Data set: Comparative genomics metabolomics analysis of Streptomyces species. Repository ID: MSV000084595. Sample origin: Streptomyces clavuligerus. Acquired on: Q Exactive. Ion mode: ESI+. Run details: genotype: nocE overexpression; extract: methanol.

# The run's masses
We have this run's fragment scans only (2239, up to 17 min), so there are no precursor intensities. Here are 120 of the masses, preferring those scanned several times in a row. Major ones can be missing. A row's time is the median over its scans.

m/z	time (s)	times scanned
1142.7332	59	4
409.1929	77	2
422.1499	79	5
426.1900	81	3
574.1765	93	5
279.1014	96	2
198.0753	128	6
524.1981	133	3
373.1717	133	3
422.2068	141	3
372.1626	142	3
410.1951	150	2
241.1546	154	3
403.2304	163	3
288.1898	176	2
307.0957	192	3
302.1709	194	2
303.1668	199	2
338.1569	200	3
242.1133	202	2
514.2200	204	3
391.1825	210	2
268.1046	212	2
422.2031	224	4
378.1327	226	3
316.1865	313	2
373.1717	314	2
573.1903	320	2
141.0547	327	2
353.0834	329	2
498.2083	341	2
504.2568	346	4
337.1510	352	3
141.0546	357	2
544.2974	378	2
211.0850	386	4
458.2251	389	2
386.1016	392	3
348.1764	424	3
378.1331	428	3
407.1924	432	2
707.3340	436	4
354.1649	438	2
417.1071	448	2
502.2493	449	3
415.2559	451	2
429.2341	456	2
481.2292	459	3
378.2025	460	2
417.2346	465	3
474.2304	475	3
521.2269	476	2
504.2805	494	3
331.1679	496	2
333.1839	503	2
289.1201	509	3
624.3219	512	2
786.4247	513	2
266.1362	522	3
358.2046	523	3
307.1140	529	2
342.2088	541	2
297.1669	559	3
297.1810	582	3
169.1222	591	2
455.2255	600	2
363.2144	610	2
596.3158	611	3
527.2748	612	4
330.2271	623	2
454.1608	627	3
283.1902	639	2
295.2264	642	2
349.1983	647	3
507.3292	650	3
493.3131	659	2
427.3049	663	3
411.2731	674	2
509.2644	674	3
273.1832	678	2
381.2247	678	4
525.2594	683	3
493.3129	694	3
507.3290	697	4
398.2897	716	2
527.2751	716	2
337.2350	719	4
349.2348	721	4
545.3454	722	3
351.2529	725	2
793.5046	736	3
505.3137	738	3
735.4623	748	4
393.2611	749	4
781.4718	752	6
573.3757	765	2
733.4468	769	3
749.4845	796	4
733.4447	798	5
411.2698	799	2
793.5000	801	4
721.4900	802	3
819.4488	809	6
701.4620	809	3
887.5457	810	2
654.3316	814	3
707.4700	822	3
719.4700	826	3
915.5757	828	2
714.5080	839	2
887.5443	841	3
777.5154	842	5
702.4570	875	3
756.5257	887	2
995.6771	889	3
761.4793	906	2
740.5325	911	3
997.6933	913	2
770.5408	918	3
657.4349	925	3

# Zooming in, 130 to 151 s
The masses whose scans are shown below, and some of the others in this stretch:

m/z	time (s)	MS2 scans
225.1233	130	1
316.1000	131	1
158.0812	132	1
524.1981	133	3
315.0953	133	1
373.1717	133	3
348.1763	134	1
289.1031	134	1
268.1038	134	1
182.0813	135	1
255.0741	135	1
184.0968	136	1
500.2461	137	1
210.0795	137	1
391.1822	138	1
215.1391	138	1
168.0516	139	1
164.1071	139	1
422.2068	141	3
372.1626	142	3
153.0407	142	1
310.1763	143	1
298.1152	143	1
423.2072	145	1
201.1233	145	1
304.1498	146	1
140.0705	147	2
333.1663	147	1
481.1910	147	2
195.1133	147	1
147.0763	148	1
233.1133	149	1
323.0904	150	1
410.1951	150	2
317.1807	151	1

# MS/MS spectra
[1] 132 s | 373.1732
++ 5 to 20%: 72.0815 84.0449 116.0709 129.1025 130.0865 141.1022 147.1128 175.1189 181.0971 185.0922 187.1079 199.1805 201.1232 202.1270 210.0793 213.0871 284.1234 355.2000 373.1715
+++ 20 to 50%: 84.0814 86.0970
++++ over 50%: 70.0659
Small ions: 147.1128 C6H15N2O2+, 141.1022 C7H13N2O+, 130.0865 C6H12NO2+, 129.1025 C6H13N2O+, 116.0709 C5H10NO2+, 86.0970 C5H12N+, 84.0814 C5H10N+, 84.0449 C4H6NO+. Often a marker: 86.0970 (leucine or isoleucine immonium), 84.0814 (lysine or pipecolate immonium); isomers are possible.

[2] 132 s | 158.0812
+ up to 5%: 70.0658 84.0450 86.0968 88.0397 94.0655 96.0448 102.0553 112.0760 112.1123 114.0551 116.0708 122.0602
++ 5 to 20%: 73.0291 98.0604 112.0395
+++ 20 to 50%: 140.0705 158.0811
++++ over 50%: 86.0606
Composition C7H12NO3+; not identified further. Estimated probability 1.00.
Assigned peaks: 73.0291 C3H5O2+ (loss of C4H7NO) | 86.0606 C4H8NO+ (loss of C3H4O2) | 98.0604 C5H8NO+ (loss of C2H4O2) | 112.0395 C5H6NO2+ (loss of C2H6O) | 112.0760 C6H10NO+ (loss of CH2O2) | 116.0708 C5H10NO2+ (loss of C2H2O) | 140.0705 C7H10NO2+ (loss of H2O) | 158.0811 C7H12NO3+ (precursor)

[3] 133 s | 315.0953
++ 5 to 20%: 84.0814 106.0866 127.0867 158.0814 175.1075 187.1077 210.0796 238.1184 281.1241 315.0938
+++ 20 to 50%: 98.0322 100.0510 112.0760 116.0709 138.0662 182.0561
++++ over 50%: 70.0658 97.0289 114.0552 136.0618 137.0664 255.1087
Best ion formula, uncertain: C11H16N5O4S+. The selected precursor is its M+1 isotope peak. Estimated probability 0.68.

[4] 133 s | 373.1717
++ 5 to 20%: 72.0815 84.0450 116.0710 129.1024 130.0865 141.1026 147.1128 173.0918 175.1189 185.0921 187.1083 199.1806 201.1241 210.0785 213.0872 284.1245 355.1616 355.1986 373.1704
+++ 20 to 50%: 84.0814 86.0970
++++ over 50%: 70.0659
Ion C15H25N4O7+, likely [M+H]+ of C15H24N4O7; structure open. A better scan would help confirm this. Estimated probability 0.74.
Chance of each structure for C15H24N4O7 [M+H]+: Glu-Gln-Pro, NC(=O)CCC(NC(=O)C(N)CCC(=O)O)C(=O)N1CCCC1C(=O)O (0.11) | Gln-Glu-Pro, NC(=O)CCC(N)C(=O)NC(CCC(=O)O)C(=O)N1CCCC1C(=O)O (0.09) | not listed (0.80)
Assigned peaks: 70.0659 C4H8N+ | 72.0815 C4H10N+ | 84.0450 C4H6NO+ | 84.0814 C5H10N+ | 86.0970 C5H12N+ | 116.0710 C5H10NO2+ | 129.1024 C6H13N2O+ | 130.0865 C6H12NO2+ | 141.1026 C7H13N2O+ | 147.1128 C6H15N2O2+ | 173.0918 C7H13N2O3+ | 175.1189 C6H15N4O2+ | 185.0921 C8H13N2O3+ | 187.1083 C8H15N2O3+ | 199.1806 C11H23N2O+ | 201.1241 C9H17N2O3+ | 213.0872 C9H13N2O4+ | 284.1245 C12H18N3O5+ (loss of C3H7NO2) | 355.1616 C15H23N4O6+ (loss of H2O) | 373.1704 C15H25N4O7+ (precursor)

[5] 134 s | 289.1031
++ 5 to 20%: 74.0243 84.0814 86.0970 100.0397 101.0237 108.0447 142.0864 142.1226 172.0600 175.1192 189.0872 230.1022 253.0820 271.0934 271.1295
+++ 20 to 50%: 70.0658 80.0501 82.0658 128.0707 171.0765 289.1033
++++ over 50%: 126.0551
Ion C11H17N2O7+, likely [M+H]+ of C11H16N2O7; structure open. Estimated probability 0.91. Likely class: Carboxylic acids and derivatives.
Assigned peaks: 70.0658 C4H8N+ | 74.0243 C2H4NO2+ | 80.0501 C5H6N+ | 82.0658 C5H8N+ | 84.0814 C5H10N+ | 86.0970 C5H12N+ | 100.0397 C4H6NO2+ | 101.0237 C4H5O3+ | 108.0447 C6H6NO+ | 126.0551 C6H8NO2+ | 128.0707 C6H10NO2+ | 142.0864 C7H12NO2+ | 142.1226 C8H16NO+ | 171.0765 C7H11N2O3+ | 172.0600 C7H10NO4+ | 189.0872 C7H13N2O4+ | 230.1022 C10H16NO5+ (loss of CHNO2) | 253.0820 C11H13N2O5+ (loss of 2 H2O) | 271.0934 C11H15N2O6+ (loss of H2O) | 289.1033 C11H17N2O7+ (precursor)

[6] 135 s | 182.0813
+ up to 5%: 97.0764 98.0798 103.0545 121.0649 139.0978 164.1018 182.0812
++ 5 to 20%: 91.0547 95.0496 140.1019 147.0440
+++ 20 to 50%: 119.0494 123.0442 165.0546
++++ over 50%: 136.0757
Tyrosine, C9H11NO3, [M+H]+, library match (level 2). SMILES NC(Cc1ccc(O)cc1)C(=O)O.
Assigned peaks: 91.0547 C7H7+ (loss of C2H5NO3) | 95.0496 C6H7O+ (loss of C3H5NO2) | 119.0494 C8H7O+ (loss of CH5NO2) | 123.0442 C7H7O2+ (loss of C2H5NO) | 136.0757 C8H10NO+ (loss of CH2O2) | 147.0440 C9H7O2+ (loss of H2O + NH3) | 165.0546 C9H9O3+ (loss of NH3) | 182.0812 C9H12NO3+ (precursor)

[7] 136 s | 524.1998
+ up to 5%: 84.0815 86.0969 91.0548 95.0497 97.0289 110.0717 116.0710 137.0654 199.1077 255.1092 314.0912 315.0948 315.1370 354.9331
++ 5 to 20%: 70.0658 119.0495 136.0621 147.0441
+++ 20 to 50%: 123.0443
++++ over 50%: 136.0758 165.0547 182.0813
Small ions: 136.0758 C8H10NO+, 136.0621 C5H6N5+, 123.0443 C7H7O2+. Often a marker: 136.0758 (tyrosine immonium); isomers are possible.

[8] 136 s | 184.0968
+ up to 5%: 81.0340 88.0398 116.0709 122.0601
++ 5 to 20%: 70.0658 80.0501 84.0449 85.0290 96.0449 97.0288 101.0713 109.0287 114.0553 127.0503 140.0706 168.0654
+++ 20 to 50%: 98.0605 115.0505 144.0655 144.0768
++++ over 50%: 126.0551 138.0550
Composition C9H14NO3+; not identified further. Estimated probability 0.99.
Assigned peaks: 70.0658 C4H8N+ | 80.0501 C5H6N+ | 81.0340 C5H5O+ | 84.0449 C4H6NO+ | 85.0290 C4H5O2+ (loss of C5H9NO) | 88.0398 C3H6NO2+ (loss of C6H8O) | 96.0449 C5H6NO+ (loss of C4H8O2) | 97.0288 C5H5O2+ (loss of C4H9NO) | 98.0605 C5H8NO+ (loss of C4H6O2) | 109.0287 C6H5O2+ (loss of C3H9NO) | 114.0553 C5H8NO2+ (loss of C4H6O) | 122.0601 C7H8NO+ (loss of C2H6O2) | 126.0551 C6H8NO2+ (loss of C3H6O) | 138.0550 C7H8NO2+ (loss of C2H6O) | 140.0706 C7H10NO2+ (loss of C2H4O) | 144.0655 C6H10NO3+ (loss of C3H4) | 168.0654 C8H10NO3+ (loss of CH4)

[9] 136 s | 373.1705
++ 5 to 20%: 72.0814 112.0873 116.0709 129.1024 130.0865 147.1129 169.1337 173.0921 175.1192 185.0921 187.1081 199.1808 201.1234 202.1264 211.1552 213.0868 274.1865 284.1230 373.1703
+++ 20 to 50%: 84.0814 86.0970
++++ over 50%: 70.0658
Best ion formula, uncertain: C15H25N4O7+. A better scan would help confirm this. Estimated probability 0.76.
Chance of each structure for C15H24N4O7 [M+H]+: Glu-Gln-Pro, NC(=O)CCC(NC(=O)C(N)CCC(=O)O)C(=O)N1CCCC1C(=O)O (0.10) | Gln-Glu-Pro, NC(=O)CCC(N)C(=O)NC(CCC(=O)O)C(=O)N1CCCC1C(=O)O (0.08) | not listed (0.82)
Assigned peaks: 70.0658 C4H8N+ | 72.0814 C4H10N+ | 84.0814 C5H10N+ | 86.0970 C5H12N+ | 112.0873 C5H10N3+ | 116.0709 C5H10NO2+ | 129.1024 C6H13N2O+ | 130.0865 C6H12NO2+ | 147.1129 C6H15N2O2+ | 169.1337 C9H17N2O+ | 173.0921 C7H13N2O3+ | 175.1192 C6H15N4O2+ | 185.0921 C8H13N2O3+ | 187.1081 C8H15N2O3+ | 199.1808 C11H23N2O+ | 201.1234 C9H17N2O3+ | 211.1552 C10H19N4O+ | 213.0868 C9H13N2O4+ | 373.1703 C15H25N4O7+ (precursor)

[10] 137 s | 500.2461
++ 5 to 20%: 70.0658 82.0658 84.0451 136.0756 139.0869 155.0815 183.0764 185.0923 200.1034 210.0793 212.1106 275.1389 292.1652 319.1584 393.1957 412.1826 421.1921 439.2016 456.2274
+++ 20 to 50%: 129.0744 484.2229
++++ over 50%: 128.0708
Small ions: 155.0815 C7H11N2O2+, 139.0869 C7H11N2O+, 136.0756 C8H10NO+, 128.0708 C6H10NO2+.

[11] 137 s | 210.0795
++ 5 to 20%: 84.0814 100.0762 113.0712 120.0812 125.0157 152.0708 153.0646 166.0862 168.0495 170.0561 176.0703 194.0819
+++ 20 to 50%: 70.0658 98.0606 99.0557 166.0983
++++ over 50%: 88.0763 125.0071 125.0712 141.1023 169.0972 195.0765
Best ion formula, uncertain: C7H16NO4S+. Another ion of the same compound would help confirm this. Some main peaks are unassigned, so the spectrum may be mixed.

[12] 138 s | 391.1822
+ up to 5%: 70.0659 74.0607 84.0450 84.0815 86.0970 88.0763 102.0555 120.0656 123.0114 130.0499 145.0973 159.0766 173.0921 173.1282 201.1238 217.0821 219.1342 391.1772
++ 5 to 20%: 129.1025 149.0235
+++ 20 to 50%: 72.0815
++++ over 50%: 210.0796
Ion C15H27N4O8+, likely [M+H]+ of C15H26N4O8; structure open. A better scan would help confirm this. Estimated probability 0.93.
Assigned peaks: 72.0815 C4H10N+ | 74.0607 C3H8NO+ | 86.0970 C5H12N+ | 129.1025 C6H13N2O+ | 149.0235 C8H5O3+ | 210.0796 C13H10N2O+•

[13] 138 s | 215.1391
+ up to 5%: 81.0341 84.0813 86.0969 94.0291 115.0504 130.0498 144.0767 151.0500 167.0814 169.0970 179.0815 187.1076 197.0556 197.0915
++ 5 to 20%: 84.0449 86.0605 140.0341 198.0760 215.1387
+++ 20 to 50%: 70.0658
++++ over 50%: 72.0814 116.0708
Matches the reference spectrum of Valylproline. Formula C10H18N2O3, ion [M+H]+, structure CC(C)C(N)C(=O)N1CCCC1C(=O)O. (Organic acids and derivatives > Carboxylic acids and derivatives).
Assigned peaks: 70.0658 C4H8N+ pyrrolinium (proline/pyrrolidine immonium) | 72.0814 C4H10N+ valine immonium | 84.0813 C5H10N+ | 86.0969 C5H12N+ | 116.0708 C5H10NO2+ (piece *N1CCCC1C(=O)O) | 215.1387 C10H19N2O3+ (precursor)

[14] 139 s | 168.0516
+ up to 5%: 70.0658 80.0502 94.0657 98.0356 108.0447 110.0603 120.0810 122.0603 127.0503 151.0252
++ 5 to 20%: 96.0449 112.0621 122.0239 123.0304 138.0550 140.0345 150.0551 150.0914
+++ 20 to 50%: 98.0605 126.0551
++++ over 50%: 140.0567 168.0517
Ion C5H6N5O2+, likely [M+H]+ of C5H5N5O2; structure open.

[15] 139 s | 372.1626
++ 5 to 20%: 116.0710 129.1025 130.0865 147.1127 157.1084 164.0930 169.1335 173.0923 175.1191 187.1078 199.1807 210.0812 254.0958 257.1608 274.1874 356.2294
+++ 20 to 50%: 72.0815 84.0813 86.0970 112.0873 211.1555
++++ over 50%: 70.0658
Small ions: 173.0923 C7H13N2O3+, 169.1335 C9H17N2O+, 164.0930 C7H10N5+, 157.1084 C6H13N4O+, 147.1127 C6H15N2O2+, 130.0865 C6H12NO2+, 129.1025 C6H13N2O+, 116.0710 C5H10NO2+, 112.0873 C5H10N3+, 86.0970 C5H12N+, 84.0813 C5H10N+. Often a marker: 86.0970 (leucine or isoleucine immonium), 84.0813 (lysine or pipecolate immonium); isomers are possible.

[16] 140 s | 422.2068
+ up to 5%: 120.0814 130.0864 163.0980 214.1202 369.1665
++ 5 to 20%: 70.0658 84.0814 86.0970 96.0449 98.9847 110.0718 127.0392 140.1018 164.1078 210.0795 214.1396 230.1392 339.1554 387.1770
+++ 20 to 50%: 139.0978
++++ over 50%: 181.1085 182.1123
Small ions: 139.0978 C6H11N4+, 127.0392 C6H7O3+, 110.0718 C5H8N3+, 96.0449 C5H6NO+, 86.0970 C5H12N+, 84.0814 C5H10N+. Tentative formulas, best first: C16H32N5O6S+ 0.40.

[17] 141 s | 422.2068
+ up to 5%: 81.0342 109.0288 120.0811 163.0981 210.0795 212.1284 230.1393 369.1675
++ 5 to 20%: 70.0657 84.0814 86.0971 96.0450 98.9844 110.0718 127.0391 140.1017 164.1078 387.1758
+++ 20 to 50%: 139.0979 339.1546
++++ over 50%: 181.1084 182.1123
Small ions: 139.0979 C6H11N4+, 127.0391 C6H7O3+, 110.0718 C5H8N3+, 96.0450 C5H6NO+, 84.0814 C5H10N+, 70.0657 C4H8N+.

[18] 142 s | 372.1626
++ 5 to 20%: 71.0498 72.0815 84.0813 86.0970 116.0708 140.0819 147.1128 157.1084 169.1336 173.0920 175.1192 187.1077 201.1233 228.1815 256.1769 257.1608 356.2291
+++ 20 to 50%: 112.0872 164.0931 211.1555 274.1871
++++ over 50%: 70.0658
Neutral losses: H3PO4 to 274.1871. Small ions: 173.0920 C7H13N2O3+, 169.1336 C9H17N2O+, 164.0931 C7H10N5+, 157.1084 C6H13N4O+, 147.1128 C6H15N2O2+, 140.0819 C6H10N3O+, 116.0708 C5H10NO2+, 112.0872 C5H10N3+, 86.0970 C5H12N+, 84.0813 C5H10N+. Often a marker: 86.0970 (leucine or isoleucine immonium); isomers are possible.

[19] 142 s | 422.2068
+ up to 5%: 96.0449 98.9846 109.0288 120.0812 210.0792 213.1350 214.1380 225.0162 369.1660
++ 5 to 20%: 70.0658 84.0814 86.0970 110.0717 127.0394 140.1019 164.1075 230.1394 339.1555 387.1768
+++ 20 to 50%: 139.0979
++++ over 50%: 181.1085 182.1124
Small ions: 164.1075 C10H14NO+, 139.0979 C6H11N4+, 127.0394 C6H7O3+, 110.0717 C5H8N3+, 86.0970 C5H12N+, 84.0814 C5H10N+. Tentative formulas, best first: C16H32N5O6S+ 0.08.

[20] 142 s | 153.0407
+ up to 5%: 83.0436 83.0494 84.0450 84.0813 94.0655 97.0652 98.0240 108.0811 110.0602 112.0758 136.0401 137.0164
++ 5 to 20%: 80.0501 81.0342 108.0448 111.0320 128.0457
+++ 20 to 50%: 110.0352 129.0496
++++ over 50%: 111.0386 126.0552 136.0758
Ion C5H5N4O2+, likely [M+H]+ of C5H4N4O2; structure open. Some main peaks are unassigned, so the spectrum may be mixed.

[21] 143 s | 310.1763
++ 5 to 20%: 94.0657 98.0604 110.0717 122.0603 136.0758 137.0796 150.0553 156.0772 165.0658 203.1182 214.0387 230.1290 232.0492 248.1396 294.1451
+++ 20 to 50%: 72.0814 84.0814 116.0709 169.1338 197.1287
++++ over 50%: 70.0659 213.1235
Ion C15H24N3O4+, likely [M+H]+ of C15H23N3O4; structure open. Estimated probability 0.98.
Assigned peaks: 70.0659 C4H8N+ | 72.0814 C4H10N+ | 84.0814 C5H10N+ | 94.0657 C6H8N+ | 98.0604 C5H8NO+ | 110.0717 C5H8N3+ | 116.0709 C5H10NO2+ | 122.0603 C7H8NO+ | 136.0758 C8H10NO+ | 150.0553 C8H8NO2+ | 156.0772 C6H10N3O2+ | 165.0658 C8H9N2O2+ | 169.1338 C9H17N2O+ | 197.1287 C10H17N2O2+ | 203.1182 C12H15N2O+ | 213.1235 C10H17N2O3+ (loss of C5H7NO) | 230.1290 C13H16N3O+ | 248.1396 C13H18N3O2+ (loss of C2H6O2) | 294.1451 C14H20N3O4+ (loss of CH4)

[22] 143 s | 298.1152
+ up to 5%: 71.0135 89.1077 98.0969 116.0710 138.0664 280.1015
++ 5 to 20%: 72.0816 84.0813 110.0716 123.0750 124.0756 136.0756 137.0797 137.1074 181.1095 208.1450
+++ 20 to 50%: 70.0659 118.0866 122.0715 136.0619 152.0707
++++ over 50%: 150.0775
Neutral losses: C6H10O5 to 136.0619. Tentative formulas, best first: C11H16N5O5+ 0.68. If right, neutral C11H15N5O5, [M+H]+. Assuming C11H16N5O5+: fragment formulas: 181.1095 C8H13N4O+, 152.0707 C8H10NO2+, 150.0775 C6H8N5+, 137.1074 C8H13N2+, 136.0756 C8H10NO+, 136.0619 C5H6N5+, 122.0715 C6H8N3+, 118.0866 C5H12NO2+, 116.0710 C5H10NO2+, 110.0716 C5H8N3+, 98.0969 C6H12N+, 84.0813 C5H10N+, 72.0816 C4H10N+, 71.0135 C3H3O2+, 70.0659 C4H8N+.

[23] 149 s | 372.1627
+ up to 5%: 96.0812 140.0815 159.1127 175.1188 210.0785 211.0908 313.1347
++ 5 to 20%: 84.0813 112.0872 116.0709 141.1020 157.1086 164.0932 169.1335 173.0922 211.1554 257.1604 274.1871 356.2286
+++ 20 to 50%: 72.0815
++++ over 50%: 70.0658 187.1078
Neutral losses: H3PO4 to 274.1871. Small ions: 173.0922 C7H13N2O3+, 169.1335 C9H17N2O+, 164.0932 C7H10N5+, 157.1086 C6H13N4O+, 141.1020 C7H13N2O+, 116.0709 C5H10NO2+, 112.0872 C5H10N3+, 84.0813 C5H10N+.

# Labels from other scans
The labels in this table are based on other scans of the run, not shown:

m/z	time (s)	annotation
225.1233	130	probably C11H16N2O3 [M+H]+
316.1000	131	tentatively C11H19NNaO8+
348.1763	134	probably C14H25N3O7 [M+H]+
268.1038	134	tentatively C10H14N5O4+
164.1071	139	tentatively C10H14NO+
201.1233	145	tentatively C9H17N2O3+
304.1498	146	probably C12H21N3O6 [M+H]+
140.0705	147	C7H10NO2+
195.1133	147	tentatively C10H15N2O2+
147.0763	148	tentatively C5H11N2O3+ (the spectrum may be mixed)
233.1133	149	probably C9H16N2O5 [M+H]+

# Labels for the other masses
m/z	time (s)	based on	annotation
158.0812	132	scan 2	C7H12NO3+
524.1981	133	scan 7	not assigned
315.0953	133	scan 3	perhaps an isotope peak of C11H16N5O4S+
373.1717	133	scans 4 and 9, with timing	probably [M+H-H2O]+ of the molecule that gives 391.1822 (C15H26N4O8)
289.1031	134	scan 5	probably C11H16N2O7 [M+H]+
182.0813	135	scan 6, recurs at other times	putatively Tyrosine, C9H11NO3 [M+H]+ (perhaps background, or a peak's tail)
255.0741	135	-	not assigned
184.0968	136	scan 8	C9H14NO3+
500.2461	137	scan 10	not assigned
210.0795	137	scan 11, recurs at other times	tentatively C7H16NO4S+ (the spectrum may be mixed) (perhaps background, or a peak's tail)
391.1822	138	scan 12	probably C15H26N4O8 [M+H]+
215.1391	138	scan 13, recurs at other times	putatively Valylproline, C10H18N2O3 [M+H]+ (perhaps background, or a peak's tail)
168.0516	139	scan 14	probably C5H5N5O2 [M+H]+
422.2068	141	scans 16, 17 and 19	not assigned
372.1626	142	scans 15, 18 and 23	not assigned
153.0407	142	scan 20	probably C5H4N4O2 [M+H]+ (the spectrum may be mixed)
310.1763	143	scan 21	probably C15H23N3O4 [M+H]+
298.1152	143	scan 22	not assigned
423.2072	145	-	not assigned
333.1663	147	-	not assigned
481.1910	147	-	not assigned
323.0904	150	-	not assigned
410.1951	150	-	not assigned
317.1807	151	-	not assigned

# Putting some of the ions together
- At 138 s, 2 masses probably come from one molecule, C15H26N4O8: 391.1822 [M+H]+ and 373.1717 [M+H-H2O]+.